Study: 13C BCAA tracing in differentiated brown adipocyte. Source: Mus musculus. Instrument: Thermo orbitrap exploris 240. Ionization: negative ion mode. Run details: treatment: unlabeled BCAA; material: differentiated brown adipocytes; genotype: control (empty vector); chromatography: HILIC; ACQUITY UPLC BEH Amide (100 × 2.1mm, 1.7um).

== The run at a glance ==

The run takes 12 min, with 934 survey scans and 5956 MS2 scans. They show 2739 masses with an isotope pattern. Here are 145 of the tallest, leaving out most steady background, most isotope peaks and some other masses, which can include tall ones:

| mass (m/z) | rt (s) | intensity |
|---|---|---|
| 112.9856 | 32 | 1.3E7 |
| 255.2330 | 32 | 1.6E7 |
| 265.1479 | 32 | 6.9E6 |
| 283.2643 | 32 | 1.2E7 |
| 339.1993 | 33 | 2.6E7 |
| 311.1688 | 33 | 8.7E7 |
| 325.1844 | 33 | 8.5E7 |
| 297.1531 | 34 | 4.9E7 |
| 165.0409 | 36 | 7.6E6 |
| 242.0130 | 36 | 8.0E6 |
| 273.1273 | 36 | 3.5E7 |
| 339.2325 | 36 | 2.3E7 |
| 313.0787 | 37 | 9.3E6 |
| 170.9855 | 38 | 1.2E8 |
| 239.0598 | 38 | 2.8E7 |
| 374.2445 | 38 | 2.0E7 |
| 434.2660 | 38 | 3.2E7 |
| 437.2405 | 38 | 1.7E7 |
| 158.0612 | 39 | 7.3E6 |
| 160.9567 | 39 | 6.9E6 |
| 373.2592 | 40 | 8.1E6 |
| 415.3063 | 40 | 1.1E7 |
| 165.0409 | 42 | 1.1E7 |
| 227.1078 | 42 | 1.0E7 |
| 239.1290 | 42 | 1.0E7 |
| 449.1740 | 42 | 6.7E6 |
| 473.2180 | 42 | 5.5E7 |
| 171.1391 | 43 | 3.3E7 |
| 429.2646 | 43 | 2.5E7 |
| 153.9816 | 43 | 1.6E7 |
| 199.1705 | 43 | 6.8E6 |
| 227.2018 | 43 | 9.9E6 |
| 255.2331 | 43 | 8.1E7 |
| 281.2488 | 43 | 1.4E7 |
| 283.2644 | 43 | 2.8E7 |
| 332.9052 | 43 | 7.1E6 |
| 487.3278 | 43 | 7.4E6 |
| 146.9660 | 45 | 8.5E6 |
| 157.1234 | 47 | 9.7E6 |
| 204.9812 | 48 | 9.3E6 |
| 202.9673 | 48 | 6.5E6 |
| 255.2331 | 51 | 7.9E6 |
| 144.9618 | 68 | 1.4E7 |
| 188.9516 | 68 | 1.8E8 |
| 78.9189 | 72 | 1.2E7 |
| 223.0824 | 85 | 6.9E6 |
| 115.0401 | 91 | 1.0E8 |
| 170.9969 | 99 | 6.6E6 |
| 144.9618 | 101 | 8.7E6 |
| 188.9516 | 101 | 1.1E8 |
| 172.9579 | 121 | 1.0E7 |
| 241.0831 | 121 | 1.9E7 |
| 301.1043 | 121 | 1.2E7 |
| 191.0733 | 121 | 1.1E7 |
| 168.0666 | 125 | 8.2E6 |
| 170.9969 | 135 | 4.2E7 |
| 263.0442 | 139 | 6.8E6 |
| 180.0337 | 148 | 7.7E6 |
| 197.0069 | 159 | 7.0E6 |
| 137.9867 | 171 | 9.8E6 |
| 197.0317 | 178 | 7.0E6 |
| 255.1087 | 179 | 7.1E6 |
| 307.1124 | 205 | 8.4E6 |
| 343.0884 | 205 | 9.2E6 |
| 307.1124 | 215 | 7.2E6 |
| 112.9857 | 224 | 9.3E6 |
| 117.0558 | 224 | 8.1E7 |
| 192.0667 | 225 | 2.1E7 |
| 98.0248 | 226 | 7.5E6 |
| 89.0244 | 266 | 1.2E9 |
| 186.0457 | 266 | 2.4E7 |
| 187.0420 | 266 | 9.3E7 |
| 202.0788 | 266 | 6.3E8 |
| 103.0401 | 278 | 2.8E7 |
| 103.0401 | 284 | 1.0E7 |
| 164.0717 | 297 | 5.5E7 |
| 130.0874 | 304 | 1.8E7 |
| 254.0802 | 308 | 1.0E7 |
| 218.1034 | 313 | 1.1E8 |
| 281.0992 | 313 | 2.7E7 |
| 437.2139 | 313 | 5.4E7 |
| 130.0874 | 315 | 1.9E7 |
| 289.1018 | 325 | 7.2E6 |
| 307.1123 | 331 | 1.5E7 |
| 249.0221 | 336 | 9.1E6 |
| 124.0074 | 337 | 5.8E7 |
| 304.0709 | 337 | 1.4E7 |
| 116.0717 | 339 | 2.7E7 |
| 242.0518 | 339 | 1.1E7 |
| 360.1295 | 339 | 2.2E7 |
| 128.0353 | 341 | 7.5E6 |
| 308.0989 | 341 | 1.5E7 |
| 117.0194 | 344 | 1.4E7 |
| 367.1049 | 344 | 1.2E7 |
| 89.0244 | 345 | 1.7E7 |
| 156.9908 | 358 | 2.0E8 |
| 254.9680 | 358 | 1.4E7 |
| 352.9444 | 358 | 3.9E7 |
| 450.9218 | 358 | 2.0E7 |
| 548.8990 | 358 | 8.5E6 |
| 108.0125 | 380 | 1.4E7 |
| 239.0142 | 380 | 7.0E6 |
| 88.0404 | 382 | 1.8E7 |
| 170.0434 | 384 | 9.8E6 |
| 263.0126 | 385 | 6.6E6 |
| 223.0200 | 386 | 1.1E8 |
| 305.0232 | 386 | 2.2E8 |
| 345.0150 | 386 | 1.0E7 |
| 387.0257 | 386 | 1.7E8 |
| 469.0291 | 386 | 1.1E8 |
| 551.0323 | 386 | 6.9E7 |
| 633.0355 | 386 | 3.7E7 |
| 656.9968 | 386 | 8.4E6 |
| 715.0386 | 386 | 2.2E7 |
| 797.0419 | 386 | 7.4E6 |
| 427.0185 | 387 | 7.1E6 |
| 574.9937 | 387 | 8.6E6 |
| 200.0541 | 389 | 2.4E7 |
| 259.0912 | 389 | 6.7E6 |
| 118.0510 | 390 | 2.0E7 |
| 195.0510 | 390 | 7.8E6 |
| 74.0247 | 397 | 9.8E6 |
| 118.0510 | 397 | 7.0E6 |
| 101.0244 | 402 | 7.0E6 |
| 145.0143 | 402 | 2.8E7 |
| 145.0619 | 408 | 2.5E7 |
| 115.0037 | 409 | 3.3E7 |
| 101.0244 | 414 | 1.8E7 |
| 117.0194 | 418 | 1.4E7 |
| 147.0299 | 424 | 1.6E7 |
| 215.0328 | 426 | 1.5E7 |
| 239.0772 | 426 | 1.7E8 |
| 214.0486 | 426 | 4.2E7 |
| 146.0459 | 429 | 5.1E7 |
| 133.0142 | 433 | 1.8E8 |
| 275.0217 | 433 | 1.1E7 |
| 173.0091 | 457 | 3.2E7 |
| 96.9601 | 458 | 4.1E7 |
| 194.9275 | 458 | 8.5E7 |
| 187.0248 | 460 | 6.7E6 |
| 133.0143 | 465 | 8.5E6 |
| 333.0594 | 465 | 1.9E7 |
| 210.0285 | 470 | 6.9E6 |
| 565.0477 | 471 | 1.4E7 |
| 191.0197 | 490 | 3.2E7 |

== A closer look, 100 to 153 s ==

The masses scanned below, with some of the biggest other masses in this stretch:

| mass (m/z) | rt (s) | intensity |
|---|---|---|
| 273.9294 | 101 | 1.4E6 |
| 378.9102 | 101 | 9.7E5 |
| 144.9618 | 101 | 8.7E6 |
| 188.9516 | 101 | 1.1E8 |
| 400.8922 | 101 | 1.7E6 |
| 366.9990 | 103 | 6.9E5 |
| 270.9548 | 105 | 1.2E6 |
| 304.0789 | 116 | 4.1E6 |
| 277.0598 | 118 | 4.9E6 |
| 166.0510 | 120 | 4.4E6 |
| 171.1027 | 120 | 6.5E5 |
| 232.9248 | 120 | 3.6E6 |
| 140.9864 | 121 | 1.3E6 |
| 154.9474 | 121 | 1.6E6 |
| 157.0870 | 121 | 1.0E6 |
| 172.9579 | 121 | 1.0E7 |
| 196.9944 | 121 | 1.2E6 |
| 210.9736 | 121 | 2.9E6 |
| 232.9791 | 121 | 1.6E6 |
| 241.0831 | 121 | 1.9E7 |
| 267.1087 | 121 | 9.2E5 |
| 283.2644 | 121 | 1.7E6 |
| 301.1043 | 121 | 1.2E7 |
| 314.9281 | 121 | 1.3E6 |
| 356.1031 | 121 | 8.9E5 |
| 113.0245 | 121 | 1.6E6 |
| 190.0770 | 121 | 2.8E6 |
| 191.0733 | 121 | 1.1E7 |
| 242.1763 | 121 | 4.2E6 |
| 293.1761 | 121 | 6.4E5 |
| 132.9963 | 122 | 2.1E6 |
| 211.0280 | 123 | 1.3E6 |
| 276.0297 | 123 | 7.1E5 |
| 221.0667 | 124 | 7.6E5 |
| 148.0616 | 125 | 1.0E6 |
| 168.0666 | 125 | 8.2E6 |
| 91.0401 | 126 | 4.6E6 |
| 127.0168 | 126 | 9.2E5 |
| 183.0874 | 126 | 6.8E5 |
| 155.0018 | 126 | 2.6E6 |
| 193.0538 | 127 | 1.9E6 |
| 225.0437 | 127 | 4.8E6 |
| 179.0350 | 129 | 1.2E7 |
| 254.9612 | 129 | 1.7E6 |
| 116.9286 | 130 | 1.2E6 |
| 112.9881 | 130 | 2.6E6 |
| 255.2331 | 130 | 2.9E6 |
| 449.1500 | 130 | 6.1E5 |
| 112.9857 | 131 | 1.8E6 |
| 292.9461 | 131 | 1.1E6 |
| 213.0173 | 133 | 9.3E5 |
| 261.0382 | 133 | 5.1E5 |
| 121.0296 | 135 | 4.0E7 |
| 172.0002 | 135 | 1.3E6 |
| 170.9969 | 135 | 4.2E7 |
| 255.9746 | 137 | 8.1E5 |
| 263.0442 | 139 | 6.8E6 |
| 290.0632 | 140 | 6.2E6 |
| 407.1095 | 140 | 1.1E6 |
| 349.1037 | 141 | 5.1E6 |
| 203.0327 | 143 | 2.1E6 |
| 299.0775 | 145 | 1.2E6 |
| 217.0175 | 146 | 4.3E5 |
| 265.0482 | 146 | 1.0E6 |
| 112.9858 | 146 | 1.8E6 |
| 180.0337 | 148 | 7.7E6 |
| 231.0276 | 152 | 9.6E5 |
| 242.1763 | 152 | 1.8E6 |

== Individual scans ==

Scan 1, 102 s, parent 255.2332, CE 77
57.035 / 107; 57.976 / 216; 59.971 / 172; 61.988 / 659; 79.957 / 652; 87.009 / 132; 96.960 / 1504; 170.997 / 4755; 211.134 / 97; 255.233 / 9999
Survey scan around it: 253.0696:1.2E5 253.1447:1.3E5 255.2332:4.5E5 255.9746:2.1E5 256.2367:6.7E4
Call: Ion formula probably C16H31O2-.

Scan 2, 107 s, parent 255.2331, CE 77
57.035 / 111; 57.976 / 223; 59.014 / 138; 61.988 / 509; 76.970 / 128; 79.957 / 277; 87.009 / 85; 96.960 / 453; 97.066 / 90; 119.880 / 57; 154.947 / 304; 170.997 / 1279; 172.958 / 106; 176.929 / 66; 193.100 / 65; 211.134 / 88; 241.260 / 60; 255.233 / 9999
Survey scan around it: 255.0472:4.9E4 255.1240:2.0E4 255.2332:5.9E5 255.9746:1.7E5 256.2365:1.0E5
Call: Ion formula probably C16H31O2-.

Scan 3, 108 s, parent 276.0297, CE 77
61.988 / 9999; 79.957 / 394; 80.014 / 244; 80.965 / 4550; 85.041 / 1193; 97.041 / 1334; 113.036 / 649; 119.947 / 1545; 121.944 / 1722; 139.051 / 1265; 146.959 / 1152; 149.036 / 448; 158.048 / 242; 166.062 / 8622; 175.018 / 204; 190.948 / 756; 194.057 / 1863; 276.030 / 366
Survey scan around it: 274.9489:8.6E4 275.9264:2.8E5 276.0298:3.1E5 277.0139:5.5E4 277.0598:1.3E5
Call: Composition C8H10N3O6S-; not identified further.
Peak formulas, by exact mass: m/z 276.030 C8H10N3O6S- (precursor) | m/z 194.057 C8H8N3O3- (H2O3S lost) | m/z 166.062 C7H8N3O2- | m/z 149.036 C7H5N2O2- | m/z 139.051 C6H7N2O2- | m/z 113.036 C4H5N2O2- | m/z 97.041 C4H5N2O- | m/z 85.041 C3H5N2O- | m/z 80.965 HO3S-

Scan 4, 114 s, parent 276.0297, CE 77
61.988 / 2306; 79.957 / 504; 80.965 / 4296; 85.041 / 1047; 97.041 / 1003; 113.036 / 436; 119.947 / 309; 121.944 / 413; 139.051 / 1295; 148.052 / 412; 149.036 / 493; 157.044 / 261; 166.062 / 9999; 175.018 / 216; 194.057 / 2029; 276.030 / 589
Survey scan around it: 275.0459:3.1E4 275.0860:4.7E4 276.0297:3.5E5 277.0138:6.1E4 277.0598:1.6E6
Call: Composition C8H10N3O6S-; not identified further. Likely class: Carboxylic acids and derivatives.
Peak formulas, by exact mass: m/z 276.030 C8H10N3O6S- (precursor) | m/z 194.057 C8H8N3O3- (H2O3S lost) | m/z 166.062 C7H8N3O2- | m/z 149.036 C7H5N2O2- | m/z 148.052 C7H6N3O- | m/z 139.051 C6H7N2O2- | m/z 113.036 C4H5N2O2- | m/z 97.041 C4H5N2O- | m/z 85.041 C3H5N2O- | m/z 80.965 HO3S-

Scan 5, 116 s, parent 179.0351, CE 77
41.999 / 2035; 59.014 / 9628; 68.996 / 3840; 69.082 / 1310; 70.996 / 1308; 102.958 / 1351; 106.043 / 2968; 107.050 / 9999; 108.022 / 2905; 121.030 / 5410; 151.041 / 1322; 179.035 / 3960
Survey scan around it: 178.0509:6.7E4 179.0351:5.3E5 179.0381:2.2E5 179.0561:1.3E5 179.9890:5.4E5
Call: Ion C9H7O4-, likely [M-H]- of C9H8O4; structure open.
Peak formulas, by exact mass: m/z 179.035 C9H7O4- (precursor) | m/z 151.041 C8H7O3- (CO lost) | m/z 121.030 C7H5O2- (C2H2O2 lost) | m/z 108.022 C6H4O2-• | m/z 107.050 C7H7O- (C2O3 lost) | m/z 106.043 C7H6O-• | m/z 59.014 C2H3O2-
Candidates for C9H8O4 [M-H]-, with the chance of each: 4-Hydroxyphenylpyruvate, O=C(O)C(=O)Cc1ccc(O)cc1, p=0.16 | 2-(2-formyloxyphenyl)acetic acid, O=COc1ccccc1CC(=O)O, p=0.04 | 3-(3-hydroxyphenyl)-2-oxopropanoic acid, O=C(O)C(=O)Cc1cccc(O)c1, p=0.03 | other, p=0.77

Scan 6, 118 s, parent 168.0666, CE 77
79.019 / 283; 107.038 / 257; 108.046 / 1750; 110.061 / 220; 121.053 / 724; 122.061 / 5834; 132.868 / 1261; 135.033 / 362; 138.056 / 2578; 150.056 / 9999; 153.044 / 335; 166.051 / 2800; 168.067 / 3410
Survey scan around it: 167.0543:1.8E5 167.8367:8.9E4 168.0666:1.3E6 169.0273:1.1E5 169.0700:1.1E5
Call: [M-H]- of pyridoxine (C8H11NO3); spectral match. Cc1ncc(CO)c(CO)c1O.
Peak formulas, by exact mass: m/z 168.067 C8H10NO3- (precursor) | m/z 150.056 C8H8NO2- (H2O lost) | m/z 138.056 C7H8NO2- (CH2O lost) | m/z 122.061 C7H8NO- (CH2O2 lost) | m/z 108.046 C6H6NO- (C2H4O2 lost)

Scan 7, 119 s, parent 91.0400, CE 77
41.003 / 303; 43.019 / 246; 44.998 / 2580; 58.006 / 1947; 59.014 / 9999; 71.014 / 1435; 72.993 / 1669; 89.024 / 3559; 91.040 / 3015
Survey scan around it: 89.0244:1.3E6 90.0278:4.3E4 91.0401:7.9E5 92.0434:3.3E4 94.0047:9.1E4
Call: Composition C3H7O3-; not identified further. Likely class: Organooxygen compounds.
Peak formulas, by exact mass: m/z 91.040 C3H7O3- (precursor) | m/z 59.014 C2H3O2- (CH4O lost) | m/z 44.998 CHO2- (C2H6O lost)

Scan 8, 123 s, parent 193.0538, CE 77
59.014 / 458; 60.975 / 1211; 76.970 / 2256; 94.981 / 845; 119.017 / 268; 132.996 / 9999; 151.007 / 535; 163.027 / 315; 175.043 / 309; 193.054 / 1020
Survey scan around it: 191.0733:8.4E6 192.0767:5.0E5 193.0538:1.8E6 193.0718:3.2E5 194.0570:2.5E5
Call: Formula C7H14O4S ([M-H]-), rings plus double bonds: 1. No structure assigned.
Peak formulas, by exact mass: m/z 193.054 C7H13O4S- (precursor) | m/z 151.007 C4H7O4S- (C3H6 lost) | m/z 132.996 C4H5O3S- (C3H8O lost) | m/z 94.981 CH3O3S- (C6H10O lost) | m/z 76.970 CHO2S- | m/z 60.975 CHOS- | m/z 59.014 C2H3O2-

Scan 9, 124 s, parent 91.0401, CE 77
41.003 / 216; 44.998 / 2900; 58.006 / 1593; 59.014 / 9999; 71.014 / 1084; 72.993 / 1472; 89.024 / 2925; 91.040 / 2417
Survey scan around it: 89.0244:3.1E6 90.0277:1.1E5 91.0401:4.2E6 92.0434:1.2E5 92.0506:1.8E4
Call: Composition C3H7O3-; not identified further. Likely class: Organooxygen compounds.
Peak formulas, by exact mass: m/z 91.040 C3H7O3- (precursor) | m/z 59.014 C2H3O2- (CH4O lost) | m/z 44.998 CHO2- (C2H6O lost)

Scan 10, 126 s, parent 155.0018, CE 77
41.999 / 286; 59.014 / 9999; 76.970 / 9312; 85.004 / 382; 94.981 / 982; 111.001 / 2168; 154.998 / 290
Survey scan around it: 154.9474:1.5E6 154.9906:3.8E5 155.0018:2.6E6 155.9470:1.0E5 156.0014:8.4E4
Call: [M+CH3COO]- of CH4O3S; best candidate, uncertain: Methanesulfonic acid, CS(=O)(=O)O. This ion alone may not settle the call.
Peak formulas, by exact mass: m/z 94.981 CH3O3S- (C2H4O2 lost) | m/z 76.970 CHO2S- (C2H6O3 lost) | m/z 59.014 C2H3O2- (CH4O3S lost)

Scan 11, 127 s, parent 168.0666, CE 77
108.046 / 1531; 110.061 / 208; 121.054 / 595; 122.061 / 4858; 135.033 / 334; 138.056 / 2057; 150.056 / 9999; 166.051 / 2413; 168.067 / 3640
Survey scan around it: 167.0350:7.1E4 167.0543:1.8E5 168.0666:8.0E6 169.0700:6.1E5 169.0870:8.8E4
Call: [M-H]- of pyridoxine (C8H11NO3); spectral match. Cc1ncc(CO)c(CO)c1O. Belongs to Organoheterocyclic compounds > Pyridines and derivatives.
Peak formulas, by exact mass: m/z 168.067 C8H10NO3- (precursor) | m/z 150.056 C8H8NO2- (H2O lost) | m/z 138.056 C7H8NO2- (CH2O lost) | m/z 122.061 C7H8NO- (CH2O2 lost) | m/z 108.046 C6H6NO- (C2H4O2 lost)

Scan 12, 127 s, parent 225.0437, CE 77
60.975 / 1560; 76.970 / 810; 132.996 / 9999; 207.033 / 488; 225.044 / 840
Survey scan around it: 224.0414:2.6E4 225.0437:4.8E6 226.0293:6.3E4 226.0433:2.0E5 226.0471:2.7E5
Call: Ion C7H13O6S-, likely [M-H]- of C7H14O6S; structure open.
Peak formulas, by exact mass: m/z 225.044 C7H13O6S- (precursor) | m/z 207.033 C7H11O5S- (H2O lost) | m/z 132.996 C4H5O3S- (C3H8O3 lost) | m/z 76.970 CHO2S- | m/z 60.975 CHOS-

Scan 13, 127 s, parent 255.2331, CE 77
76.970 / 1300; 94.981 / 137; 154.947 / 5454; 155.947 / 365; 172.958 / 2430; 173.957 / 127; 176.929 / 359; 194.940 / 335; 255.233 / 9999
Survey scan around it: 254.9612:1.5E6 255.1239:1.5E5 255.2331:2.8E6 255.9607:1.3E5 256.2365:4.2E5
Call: Composition C16H31O2-; not identified further.

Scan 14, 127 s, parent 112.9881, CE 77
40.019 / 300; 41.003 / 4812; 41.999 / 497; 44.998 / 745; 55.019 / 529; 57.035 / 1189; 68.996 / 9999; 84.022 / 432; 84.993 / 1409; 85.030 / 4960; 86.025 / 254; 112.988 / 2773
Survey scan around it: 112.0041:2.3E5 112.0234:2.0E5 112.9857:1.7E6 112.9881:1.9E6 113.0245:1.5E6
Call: Ion C4HO4-, likely [M-H]- of C4H2O4; structure open. The spectrum may be mixed.

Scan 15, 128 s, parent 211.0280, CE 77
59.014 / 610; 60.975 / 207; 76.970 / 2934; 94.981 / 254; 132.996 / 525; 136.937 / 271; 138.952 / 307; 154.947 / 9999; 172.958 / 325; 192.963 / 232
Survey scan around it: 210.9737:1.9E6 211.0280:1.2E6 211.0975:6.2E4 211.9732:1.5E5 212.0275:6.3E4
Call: Likely inorganic or metal-containing ion. The spectrum may be mixed.

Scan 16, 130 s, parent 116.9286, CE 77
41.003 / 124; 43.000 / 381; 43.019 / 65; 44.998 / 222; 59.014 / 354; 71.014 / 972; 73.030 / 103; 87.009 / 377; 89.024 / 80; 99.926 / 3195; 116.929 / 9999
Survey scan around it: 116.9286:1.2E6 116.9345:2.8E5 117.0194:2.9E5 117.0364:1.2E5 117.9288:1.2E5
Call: Unknown.

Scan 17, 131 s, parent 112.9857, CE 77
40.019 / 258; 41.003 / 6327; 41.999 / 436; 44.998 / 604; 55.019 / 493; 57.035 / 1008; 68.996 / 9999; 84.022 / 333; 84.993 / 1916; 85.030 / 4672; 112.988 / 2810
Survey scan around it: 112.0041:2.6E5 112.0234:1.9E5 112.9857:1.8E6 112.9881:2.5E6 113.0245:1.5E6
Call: Likely Trifluoroacetic acid, O=C(O)C(F)(F)F (C2HF3O2, [M-H]-). The spectrum may be mixed.

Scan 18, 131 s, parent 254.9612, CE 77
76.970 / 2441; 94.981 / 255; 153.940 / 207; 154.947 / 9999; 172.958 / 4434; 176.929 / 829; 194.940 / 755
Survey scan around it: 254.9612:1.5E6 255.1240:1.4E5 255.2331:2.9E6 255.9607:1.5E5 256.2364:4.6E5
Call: Likely inorganic or metal-containing ion. The spectrum may be mixed.

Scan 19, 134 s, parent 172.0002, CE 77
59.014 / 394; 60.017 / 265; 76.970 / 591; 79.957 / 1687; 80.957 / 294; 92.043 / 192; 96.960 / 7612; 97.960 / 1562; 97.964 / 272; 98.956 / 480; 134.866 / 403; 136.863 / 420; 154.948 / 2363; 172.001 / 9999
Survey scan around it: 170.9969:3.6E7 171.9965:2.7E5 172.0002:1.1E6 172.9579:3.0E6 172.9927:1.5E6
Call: Composition C3H7O6S-; not identified further. The selected precursor is its M+1 isotope peak.

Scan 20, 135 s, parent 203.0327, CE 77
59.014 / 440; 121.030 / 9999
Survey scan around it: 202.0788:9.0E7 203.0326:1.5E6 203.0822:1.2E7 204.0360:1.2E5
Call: Ion C9H8NaO4-, likely [M-H+HCOONa]- of C8H8O2; structure open. This ion alone may not settle the call. The spectrum may be mixed.
Peak formulas, by exact mass: m/z 121.030 C7H5O2- (C2H3NaO2 lost) | m/z 59.014 C2H3O2-

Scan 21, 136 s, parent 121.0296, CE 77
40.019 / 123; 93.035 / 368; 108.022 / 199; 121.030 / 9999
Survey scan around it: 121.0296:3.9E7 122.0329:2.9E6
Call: Composition C7H5O2-; not identified further. Possibly formed in the source.
Peak formulas, by exact mass: m/z 121.030 C7H5O2- (precursor) | m/z 108.022 C6H4O2-• | m/z 93.035 C6H5O- (CO lost)

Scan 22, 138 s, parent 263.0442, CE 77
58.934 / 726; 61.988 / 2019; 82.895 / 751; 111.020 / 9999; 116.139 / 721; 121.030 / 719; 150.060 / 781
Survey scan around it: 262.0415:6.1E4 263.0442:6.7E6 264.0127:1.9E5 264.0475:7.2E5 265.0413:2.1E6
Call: Composition C9H12ClN2O5-; not identified further. Likely class: Pyrimidine nucleosides.
Peak formulas, by exact mass: m/z 121.030 C7H5O2- | m/z 111.020 C4H3N2O2-

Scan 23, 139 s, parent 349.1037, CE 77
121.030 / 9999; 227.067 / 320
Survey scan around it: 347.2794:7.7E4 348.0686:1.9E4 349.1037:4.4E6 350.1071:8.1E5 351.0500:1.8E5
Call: Ion formula probably C16H17N2O7-.
Peak formulas, by exact mass: m/z 121.030 C7H5O2-

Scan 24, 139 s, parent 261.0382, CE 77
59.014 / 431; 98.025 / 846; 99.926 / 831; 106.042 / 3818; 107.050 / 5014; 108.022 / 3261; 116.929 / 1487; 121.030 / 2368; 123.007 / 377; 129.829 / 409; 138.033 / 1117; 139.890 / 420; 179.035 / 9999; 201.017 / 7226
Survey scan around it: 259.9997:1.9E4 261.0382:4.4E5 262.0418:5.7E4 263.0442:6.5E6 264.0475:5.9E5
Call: This mass peaks at the same time as that of scan 5, and the two masses fit one molecule, C9H8O4, as [M-H]- there and [M-H+CH3COONa]- here. Going by this scan only: Losses from the precursor: C2H4O2 to 201.017. Low-mass fragments fit 107.050 C7H7O-, 98.025 C4H4NO2-.

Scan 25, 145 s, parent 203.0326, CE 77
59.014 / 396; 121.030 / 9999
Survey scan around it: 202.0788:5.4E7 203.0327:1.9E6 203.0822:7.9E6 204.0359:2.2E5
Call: Ion C9H8NaO4-, likely [M-H+HCOONa]- of C8H8O2; structure open. This ion alone may not settle the call. The spectrum may be mixed.
Peak formulas, by exact mass: m/z 121.030 C7H5O2- (C2H3NaO2 lost)

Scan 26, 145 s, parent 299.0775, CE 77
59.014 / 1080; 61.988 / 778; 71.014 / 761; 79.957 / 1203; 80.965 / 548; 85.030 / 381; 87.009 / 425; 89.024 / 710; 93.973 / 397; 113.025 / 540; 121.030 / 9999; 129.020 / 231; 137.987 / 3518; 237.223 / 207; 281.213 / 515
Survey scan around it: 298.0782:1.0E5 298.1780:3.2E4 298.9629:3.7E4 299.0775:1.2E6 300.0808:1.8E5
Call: Ion formula probably C13H15O8-.
Peak formulas, by exact mass: m/z 121.030 C7H5O2- | m/z 113.025 C5H5O3- | m/z 89.024 C3H5O3- | m/z 87.009 C3H3O3- | m/z 71.014 C3H3O2- | m/z 59.014 C2H3O2-
Candidates, with the chance of each: [(2R,3S,4S)-3,4,5-trihydroxyoxolan-2-yl]methyl benzoate, O=C(OCC1OC(O)C(O)C1O)c1ccccc1 as [M+HCOO]-, p=0.18 | [(3R,4R,5R)-2,4,5-trihydroxyoxan-3-yl] benzoate, O=C(OC1C(O)OCC(O)C1O)c1ccccc1 as [M+HCOO]-, p=0.06 | [(3R,4R,5R,6R)-4,5,6-trihydroxyoxan-3-yl] benzoate, O=C(OC1COC(O)C(O)C1O)c1ccccc1 as [M+HCOO]-, p=0.06 | [(2R,3R,5S,6R)-1,2,3,4,5,6-hexahydroxycyclohexyl] benzoate, O=C(OC1(O)C(O)C(O)C(O)C(O)C1O)c1ccccc1 as [M-H]-, p=0.04 | O=C(OC1(O)OC(CO)C(O)C(O)C1O)c1ccccc1 as [M-H]-, p=0.04 | other, p=0.62

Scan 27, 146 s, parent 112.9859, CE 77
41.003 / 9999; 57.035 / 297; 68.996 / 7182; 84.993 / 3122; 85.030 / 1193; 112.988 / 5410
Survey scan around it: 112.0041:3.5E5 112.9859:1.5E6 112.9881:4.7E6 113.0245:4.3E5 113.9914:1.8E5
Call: Losses from the precursor: CO2 to 68.996. Low-mass fragments fit 41.003 C2HO-.

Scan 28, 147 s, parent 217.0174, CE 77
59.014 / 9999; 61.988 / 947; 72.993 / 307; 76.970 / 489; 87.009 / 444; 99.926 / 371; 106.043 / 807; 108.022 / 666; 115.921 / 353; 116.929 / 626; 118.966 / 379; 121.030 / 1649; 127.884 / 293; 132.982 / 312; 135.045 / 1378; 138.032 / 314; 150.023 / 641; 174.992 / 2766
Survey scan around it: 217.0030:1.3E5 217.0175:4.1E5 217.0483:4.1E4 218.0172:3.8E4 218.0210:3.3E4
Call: Ion formula probably C8H9O5S-. This spectrum alone may not be enough to confirm it.
Peak formulas, by exact mass: m/z 135.045 C8H7O2- (H2O3S lost) | m/z 121.030 C7H5O2- (CH4O3S lost) | m/z 87.009 C3H3O3- | m/z 76.970 CHO2S- | m/z 59.014 C2H3O2-
Candidates for C8H10O5S [M-H]-, with the chance of each: Tyrosol 4-sulfate, O=S(=O)(O)Oc1ccc(CCO)cc1, p=0.28 | other, p=0.72

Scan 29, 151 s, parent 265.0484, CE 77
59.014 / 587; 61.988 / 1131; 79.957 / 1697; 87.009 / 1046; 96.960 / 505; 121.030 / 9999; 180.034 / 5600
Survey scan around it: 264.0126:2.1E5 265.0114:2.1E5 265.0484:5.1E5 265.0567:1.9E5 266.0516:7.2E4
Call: Low-mass fragments fit 87.009 C3H3O3-, 59.014 C2H3O2-. The spectrum may be mixed.

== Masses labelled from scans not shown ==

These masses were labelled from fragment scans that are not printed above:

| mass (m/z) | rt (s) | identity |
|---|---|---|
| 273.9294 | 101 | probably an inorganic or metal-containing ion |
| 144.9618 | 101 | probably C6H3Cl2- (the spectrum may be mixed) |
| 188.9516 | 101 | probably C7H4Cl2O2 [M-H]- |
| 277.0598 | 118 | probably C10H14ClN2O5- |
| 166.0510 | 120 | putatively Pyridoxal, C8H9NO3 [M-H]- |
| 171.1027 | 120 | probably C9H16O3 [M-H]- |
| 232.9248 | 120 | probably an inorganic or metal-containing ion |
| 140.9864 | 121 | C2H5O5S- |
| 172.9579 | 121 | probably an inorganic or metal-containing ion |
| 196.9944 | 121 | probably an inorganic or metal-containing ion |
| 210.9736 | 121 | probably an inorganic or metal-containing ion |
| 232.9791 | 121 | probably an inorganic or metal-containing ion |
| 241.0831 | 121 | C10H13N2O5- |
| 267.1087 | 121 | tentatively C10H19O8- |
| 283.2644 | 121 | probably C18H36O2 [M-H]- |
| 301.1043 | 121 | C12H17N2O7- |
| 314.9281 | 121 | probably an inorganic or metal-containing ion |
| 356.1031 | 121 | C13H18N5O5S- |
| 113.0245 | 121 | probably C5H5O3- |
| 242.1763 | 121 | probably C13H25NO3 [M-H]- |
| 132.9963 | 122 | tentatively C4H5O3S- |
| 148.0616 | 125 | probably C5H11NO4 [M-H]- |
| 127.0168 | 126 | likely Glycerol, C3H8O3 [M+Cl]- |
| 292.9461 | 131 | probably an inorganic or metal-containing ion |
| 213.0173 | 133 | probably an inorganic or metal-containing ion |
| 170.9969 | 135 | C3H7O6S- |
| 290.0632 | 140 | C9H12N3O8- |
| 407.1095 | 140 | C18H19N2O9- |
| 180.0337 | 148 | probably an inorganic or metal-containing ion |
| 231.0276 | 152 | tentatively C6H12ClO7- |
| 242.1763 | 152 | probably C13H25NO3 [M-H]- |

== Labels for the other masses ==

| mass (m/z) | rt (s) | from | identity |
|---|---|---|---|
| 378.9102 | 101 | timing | probably [2M-H]- of the molecule that gives 188.9516 (C7H4Cl2O2) |
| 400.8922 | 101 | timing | probably [2M+Na-2H]- of the molecule that gives 188.9516 (C7H4Cl2O2) |
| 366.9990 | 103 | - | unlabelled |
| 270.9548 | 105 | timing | probably [M-H+CH3COONa]- of the molecule that gives 188.9516 (C7H4Cl2O2) |
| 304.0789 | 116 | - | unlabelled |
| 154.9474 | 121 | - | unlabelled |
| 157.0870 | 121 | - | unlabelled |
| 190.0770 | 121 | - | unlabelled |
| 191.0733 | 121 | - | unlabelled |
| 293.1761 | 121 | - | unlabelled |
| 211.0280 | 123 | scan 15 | probably an inorganic or metal-containing ion |
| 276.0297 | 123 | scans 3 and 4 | C8H10N3O6S- |
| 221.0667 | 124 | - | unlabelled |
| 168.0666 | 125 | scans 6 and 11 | putatively pyridoxine, C8H11NO3 [M-H]- |
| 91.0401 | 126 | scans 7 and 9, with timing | probably [M-H]- of the molecule that gives 127.0168 (likely Glycerol) |
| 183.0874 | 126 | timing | probably [2M-H]- of the molecule that gives 127.0168 (likely Glycerol) |
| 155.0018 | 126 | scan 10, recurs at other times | tentatively Methanesulfonic acid, CH4O3S [M+CH3COO]-, usually a lab contaminant (perhaps background, or a peak's tail) |
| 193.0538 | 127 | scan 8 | probably C7H14O4S [M-H]- |
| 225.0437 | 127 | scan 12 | probably C7H14O6S [M-H]- |
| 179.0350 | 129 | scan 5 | probably C9H8O4 [M-H]- |
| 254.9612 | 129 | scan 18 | probably an inorganic or metal-containing ion |
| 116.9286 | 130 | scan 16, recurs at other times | unlabelled (perhaps background, or a peak's tail) |
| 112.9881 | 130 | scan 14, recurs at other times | probably C4H2O4 [M-H]- (the spectrum may be mixed) (perhaps background, or a peak's tail) |
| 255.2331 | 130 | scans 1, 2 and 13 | tentatively C16H31O2- |
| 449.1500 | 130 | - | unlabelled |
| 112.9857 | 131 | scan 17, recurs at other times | likely Trifluoroacetic acid, C2HF3O2 [M-H]- (the spectrum may be mixed), usually a lab contaminant (perhaps background, or a peak's tail) |
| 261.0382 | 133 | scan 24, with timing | probably [M-H+CH3COONa]- of the molecule that gives 179.0350 (C9H8O4) |
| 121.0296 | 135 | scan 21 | C7H5O2- |
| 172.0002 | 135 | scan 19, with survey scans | probably an isotope peak of 170.9969 |
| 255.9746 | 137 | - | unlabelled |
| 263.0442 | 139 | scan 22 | C9H12ClN2O5- |
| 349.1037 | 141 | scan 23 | tentatively C16H17N2O7- |
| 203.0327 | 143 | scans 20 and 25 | probably C8H8O2 [M-H+HCOONa]- (the spectrum may be mixed) |
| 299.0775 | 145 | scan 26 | tentatively C13H15O8- |
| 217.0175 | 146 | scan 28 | tentatively C8H9O5S- |
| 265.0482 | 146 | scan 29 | unlabelled |
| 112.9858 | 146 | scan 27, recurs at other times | unlabelled (perhaps background, or a peak's tail) |

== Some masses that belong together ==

- At 101 s, 4 masses probably come from one molecule, C7H4Cl2O2: 188.9516 [M-H]-, 270.9548 [M-H+CH3COONa]-, 378.9102 [2M-H]- and 400.8922 [2M+Na-2H]-.
- At 126 s, 3 masses probably come from one molecule, likely Glycerol (C3H8O3): 127.0168 [M+Cl]-, 91.0401 [M-H]- and 183.0874 [2M-H]-.
- At 129 s, 2 masses probably come from one molecule, C9H8O4: 179.0350 [M-H]- and 261.0382 [M-H+CH3COONa]-.